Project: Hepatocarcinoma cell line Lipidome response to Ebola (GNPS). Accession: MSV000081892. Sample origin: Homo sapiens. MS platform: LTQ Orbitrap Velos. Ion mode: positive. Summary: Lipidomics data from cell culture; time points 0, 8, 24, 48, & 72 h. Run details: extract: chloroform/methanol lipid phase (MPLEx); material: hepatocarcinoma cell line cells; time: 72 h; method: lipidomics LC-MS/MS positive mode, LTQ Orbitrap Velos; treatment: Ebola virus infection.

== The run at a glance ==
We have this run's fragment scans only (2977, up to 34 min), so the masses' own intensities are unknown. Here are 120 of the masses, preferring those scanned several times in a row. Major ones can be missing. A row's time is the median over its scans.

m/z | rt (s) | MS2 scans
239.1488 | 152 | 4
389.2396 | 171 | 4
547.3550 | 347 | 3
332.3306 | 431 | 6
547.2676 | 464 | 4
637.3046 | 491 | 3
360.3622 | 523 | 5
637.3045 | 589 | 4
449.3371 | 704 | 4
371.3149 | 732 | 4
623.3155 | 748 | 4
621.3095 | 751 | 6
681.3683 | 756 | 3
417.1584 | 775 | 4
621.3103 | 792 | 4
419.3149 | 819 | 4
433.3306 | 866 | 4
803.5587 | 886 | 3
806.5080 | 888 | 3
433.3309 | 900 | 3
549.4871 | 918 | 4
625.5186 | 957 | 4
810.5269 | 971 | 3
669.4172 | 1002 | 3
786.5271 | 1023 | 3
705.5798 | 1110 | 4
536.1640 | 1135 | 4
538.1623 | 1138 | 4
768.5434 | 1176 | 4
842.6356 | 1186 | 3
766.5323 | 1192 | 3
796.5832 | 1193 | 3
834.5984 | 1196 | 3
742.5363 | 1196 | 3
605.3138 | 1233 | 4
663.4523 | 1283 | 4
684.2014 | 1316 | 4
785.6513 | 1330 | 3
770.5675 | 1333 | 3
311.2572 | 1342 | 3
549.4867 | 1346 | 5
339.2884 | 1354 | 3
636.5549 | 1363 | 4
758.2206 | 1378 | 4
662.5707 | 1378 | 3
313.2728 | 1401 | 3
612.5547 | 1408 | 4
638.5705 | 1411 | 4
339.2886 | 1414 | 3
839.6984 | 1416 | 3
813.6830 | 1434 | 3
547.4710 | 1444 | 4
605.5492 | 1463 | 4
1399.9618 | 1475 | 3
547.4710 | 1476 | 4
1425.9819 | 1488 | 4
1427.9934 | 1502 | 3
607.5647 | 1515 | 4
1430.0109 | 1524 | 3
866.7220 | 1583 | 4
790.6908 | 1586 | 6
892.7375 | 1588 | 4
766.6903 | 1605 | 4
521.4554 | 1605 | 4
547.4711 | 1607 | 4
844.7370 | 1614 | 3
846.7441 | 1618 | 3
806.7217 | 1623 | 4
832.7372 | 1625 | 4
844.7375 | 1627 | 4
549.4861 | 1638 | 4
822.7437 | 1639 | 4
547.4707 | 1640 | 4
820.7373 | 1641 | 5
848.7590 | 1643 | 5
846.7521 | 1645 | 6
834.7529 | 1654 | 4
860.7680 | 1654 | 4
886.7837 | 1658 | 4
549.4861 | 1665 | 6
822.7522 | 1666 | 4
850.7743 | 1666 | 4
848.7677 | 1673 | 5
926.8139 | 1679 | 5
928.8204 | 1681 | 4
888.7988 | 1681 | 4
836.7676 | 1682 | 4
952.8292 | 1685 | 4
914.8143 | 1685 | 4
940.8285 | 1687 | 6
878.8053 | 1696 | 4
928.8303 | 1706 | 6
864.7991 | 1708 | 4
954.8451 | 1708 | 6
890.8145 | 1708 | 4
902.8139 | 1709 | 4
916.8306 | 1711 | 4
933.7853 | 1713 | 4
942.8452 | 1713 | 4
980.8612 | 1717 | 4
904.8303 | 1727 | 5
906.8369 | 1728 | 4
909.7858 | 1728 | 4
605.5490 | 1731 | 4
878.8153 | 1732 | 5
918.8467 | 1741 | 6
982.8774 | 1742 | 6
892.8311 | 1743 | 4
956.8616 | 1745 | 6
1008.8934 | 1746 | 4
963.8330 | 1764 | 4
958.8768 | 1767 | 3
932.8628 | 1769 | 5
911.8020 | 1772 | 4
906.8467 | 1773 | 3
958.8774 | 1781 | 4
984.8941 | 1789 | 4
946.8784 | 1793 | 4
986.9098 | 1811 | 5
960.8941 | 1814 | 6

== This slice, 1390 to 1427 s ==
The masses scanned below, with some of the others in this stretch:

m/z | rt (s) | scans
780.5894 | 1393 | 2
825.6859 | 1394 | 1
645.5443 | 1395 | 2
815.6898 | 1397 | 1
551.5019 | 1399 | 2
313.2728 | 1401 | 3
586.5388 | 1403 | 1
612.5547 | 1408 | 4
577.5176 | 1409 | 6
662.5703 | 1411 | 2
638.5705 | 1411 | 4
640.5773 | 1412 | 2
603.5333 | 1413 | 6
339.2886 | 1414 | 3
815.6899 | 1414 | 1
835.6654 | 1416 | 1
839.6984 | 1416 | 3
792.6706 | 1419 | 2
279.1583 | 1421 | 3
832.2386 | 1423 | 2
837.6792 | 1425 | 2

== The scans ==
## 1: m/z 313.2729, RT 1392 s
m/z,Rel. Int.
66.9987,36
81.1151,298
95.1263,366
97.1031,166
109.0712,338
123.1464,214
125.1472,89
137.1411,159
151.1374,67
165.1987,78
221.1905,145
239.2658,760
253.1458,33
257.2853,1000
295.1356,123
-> Composition C19H37O3+; not identified further. A better scan would help confirm this. Some main peaks are unassigned, so the spectrum may be mixed.

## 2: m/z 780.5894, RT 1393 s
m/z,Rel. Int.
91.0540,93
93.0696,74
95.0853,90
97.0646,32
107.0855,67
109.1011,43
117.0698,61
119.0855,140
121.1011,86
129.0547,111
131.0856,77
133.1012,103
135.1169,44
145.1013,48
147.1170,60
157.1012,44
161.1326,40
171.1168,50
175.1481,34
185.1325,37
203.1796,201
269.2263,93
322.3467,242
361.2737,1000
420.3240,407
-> Composition C45H83NO7P+; not identified further. Class: Glycerophospholipids.
Annotated peaks:
  420.3240 = C22H47NO4P+
  361.2737 = C23H37O3+
  322.3467 = C22H44N+
  269.2263 = C20H29+
  203.1796 = C15H23+
  171.1168 = C13H15+
  157.1012 = C12H13+
  147.1170 = C11H15+
  145.1013 = C11H13+
  135.1169 = C10H15+
  133.1012 = C10H13+
  131.0856 = C10H11+
  129.0547 = C6H9O3+
  121.1011 = C9H13+
  119.0855 = C9H11+
  117.0698 = C9H9+
  109.1011 = C8H13+
  107.0855 = C8H11+
  95.0853 = C7H11+
  93.0696 = C7H9+
  91.0540 = C7H7+

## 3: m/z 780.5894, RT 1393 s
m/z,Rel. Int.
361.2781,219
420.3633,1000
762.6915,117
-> Composition C45H83NO7P+; not identified further. A better scan would help confirm this.
Annotated peaks:
  420.3633 = C30H46N+

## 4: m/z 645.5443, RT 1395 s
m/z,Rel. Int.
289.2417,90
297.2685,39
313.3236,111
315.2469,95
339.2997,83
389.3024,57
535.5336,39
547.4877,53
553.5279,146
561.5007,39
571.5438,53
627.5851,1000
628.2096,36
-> Best ion formula, uncertain: C41H73O5+. A better scan would help confirm this. Some main peaks are unassigned, so the spectrum may be mixed.

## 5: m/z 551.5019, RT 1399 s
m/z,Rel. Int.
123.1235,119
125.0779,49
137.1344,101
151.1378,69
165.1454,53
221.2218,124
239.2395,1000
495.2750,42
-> Best ion formula, uncertain: C35H67O4+. A better scan would help confirm this. Some main peaks are unassigned, so the spectrum may be mixed.

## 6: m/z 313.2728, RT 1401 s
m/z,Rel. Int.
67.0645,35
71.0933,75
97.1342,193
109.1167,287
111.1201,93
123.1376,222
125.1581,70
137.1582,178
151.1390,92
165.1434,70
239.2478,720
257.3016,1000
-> Best ion formula, uncertain: C19H37O3+. A better scan would help confirm this. Some main peaks are unassigned, so the spectrum may be mixed.

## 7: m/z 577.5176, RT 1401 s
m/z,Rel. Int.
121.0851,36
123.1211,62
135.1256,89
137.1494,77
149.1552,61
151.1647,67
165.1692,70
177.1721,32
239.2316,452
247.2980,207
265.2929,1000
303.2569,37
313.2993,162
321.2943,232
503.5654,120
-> Composition C37H69O4+; not identified further. A better scan would help confirm this. Some main peaks are unassigned, so the spectrum may be mixed.

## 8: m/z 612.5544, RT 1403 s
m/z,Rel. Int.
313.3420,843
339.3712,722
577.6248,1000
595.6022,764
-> Best ion formula, uncertain: C37H74NO5+. Some main peaks are unassigned, so the spectrum may be mixed.

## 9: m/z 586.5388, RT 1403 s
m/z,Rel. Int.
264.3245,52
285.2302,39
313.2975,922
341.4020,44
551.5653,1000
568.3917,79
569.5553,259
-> Composition C35H72NO5+; not identified further.

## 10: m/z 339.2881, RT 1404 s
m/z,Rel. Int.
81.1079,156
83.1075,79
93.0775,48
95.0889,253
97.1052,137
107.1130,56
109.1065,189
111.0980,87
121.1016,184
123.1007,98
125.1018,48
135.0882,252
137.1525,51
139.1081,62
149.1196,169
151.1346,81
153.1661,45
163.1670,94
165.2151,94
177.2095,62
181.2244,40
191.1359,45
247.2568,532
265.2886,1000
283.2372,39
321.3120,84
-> Best ion formula, uncertain: C21H39O3+. May be an in-source fragment. Some main peaks are unassigned, so the spectrum may be mixed.

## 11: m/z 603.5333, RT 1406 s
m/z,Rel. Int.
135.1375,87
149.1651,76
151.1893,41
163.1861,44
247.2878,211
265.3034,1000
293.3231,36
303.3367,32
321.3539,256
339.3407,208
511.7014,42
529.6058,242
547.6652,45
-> Best ion formula, uncertain: C39H71O4+. A better scan would help confirm this. Some main peaks are unassigned, so the spectrum may be mixed.

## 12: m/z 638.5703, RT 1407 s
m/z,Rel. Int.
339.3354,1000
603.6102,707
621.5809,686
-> Composition C39H76NO5+; not identified further. A better scan would help confirm this. Some main peaks are unassigned, so the spectrum may be mixed.

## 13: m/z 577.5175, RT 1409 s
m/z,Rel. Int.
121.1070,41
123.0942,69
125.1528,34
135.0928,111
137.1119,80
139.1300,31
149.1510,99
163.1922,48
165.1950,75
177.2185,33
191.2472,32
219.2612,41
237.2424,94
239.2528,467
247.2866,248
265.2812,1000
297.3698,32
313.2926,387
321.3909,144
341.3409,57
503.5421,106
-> Best ion formula, uncertain: C37H69O4+. A better scan would help confirm this. Some main peaks are unassigned, so the spectrum may be mixed.

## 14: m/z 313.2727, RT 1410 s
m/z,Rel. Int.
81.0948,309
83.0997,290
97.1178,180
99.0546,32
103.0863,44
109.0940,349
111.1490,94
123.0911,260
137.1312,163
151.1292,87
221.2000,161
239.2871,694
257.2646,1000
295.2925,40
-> Best ion formula, uncertain: C19H37O3+. A better scan would help confirm this. Some main peaks are unassigned, so the spectrum may be mixed.

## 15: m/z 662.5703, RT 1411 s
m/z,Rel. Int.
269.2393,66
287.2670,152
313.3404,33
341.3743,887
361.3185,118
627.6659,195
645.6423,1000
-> Composition C41H76NO5+; not identified further. A better scan would help confirm this. Some main peaks are unassigned, so the spectrum may be mixed.

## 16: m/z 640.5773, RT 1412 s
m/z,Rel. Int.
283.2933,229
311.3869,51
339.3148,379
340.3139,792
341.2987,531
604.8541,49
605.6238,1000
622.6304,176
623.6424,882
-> Best ion formula, uncertain: C39H76NO5+. The selected precursor is its M+2 isotope peak.

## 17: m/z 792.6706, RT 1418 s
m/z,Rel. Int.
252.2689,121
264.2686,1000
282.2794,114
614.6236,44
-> Likely the lipid HexCer 42:2;O2 (C48H91NO8, [M+H-H2O]+).
Annotated peaks:
  614.6236 = C42H80NO+ (loss of C6H10O6)
  282.2794 = C18H36NO+
  264.2686 = C18H34N+
  252.2689 = C17H34N+

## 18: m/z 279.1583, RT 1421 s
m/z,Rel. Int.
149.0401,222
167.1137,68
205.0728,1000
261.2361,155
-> Composition C16H23O4+; not identified further. A better scan would help confirm this. Some main peaks are unassigned, so the spectrum may be mixed.

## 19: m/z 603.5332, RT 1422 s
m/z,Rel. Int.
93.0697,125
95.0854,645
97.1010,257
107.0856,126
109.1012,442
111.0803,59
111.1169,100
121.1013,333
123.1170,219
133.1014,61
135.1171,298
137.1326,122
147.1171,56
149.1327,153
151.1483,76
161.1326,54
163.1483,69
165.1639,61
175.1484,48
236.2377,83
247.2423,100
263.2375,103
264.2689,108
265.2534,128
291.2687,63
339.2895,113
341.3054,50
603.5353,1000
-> C39H71O4+; most likely C39H72O5 as [M+H-H2O]+. No structure assigned.
Annotated peaks:
  603.5353 = precursor
  341.3054 = C21H41O3+
  339.2895 = C21H39O3+
  291.2687 = C20H35O+
  265.2534 = C18H33O+
  263.2375 = C18H31O+
  247.2423 = C18H31+
  175.1484 = C13H19+
  165.1639 = C12H21+
  163.1483 = C12H19+
  161.1326 = C12H17+
  151.1483 = C11H19+
  149.1327 = C11H17+
  147.1171 = C11H15+
  137.1326 = C10H17+
  135.1171 = C10H15+
  133.1014 = C10H13+
  123.1170 = C9H15+
  121.1013 = C9H13+
  111.1169 = C8H15+
  111.0803 = C7H11O+
  109.1012 = C8H13+
  107.0856 = C8H11+
  97.1010 = C7H13+
  95.0854 = C7H11+
  93.0697 = C7H9+

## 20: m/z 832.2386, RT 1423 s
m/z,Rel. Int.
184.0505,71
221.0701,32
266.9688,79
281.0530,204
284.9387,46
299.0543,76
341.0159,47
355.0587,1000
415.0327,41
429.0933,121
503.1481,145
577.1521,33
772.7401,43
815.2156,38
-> Likely siloxane background ion. A better scan would help confirm this.

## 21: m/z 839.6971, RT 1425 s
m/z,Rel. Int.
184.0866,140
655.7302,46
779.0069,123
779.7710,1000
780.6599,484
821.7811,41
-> Best ion formula, uncertain: C49H96N2O6P+. A better scan would help confirm this. Some main peaks are unassigned, so the spectrum may be mixed.

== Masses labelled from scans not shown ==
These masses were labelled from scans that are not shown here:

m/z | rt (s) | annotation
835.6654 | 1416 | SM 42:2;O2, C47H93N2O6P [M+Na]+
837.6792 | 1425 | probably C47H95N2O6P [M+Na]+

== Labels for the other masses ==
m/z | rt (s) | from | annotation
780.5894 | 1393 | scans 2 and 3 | C45H83NO7P+
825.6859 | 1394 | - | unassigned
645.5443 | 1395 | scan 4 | tentatively C41H73O5+ (the spectrum may be mixed)
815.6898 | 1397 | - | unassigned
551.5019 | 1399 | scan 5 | tentatively C35H67O4+ (the spectrum may be mixed)
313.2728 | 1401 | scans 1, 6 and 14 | probably C19H37O3+ (the spectrum may be mixed)
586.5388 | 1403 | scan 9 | probably C35H72NO5+
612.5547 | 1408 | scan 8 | tentatively C37H74NO5+ (the spectrum may be mixed)
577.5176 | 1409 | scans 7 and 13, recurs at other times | probably C37H69O4+ (the spectrum may be mixed) (perhaps background, or a peak's tail)
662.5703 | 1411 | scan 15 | probably C41H76NO5+ (the spectrum may be mixed)
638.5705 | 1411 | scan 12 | probably C39H76NO5+ (the spectrum may be mixed)
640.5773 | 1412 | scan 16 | perhaps an isotope peak of C39H76NO5+
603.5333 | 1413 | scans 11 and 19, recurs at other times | probably C39H72O5 [M+H-H2O]+ (perhaps background, or a peak's tail)
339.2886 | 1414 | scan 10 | tentatively C21H39O3+ (the spectrum may be mixed)
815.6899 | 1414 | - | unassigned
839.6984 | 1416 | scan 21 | tentatively C49H96N2O6P+ (the spectrum may be mixed)
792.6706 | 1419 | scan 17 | likely HexCer 42:2;O2, C48H91NO8 [M+H-H2O]+
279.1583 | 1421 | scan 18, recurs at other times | probably C16H23O4+ (the spectrum may be mixed) (perhaps background, or a peak's tail)
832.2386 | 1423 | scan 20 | probably a siloxane background ion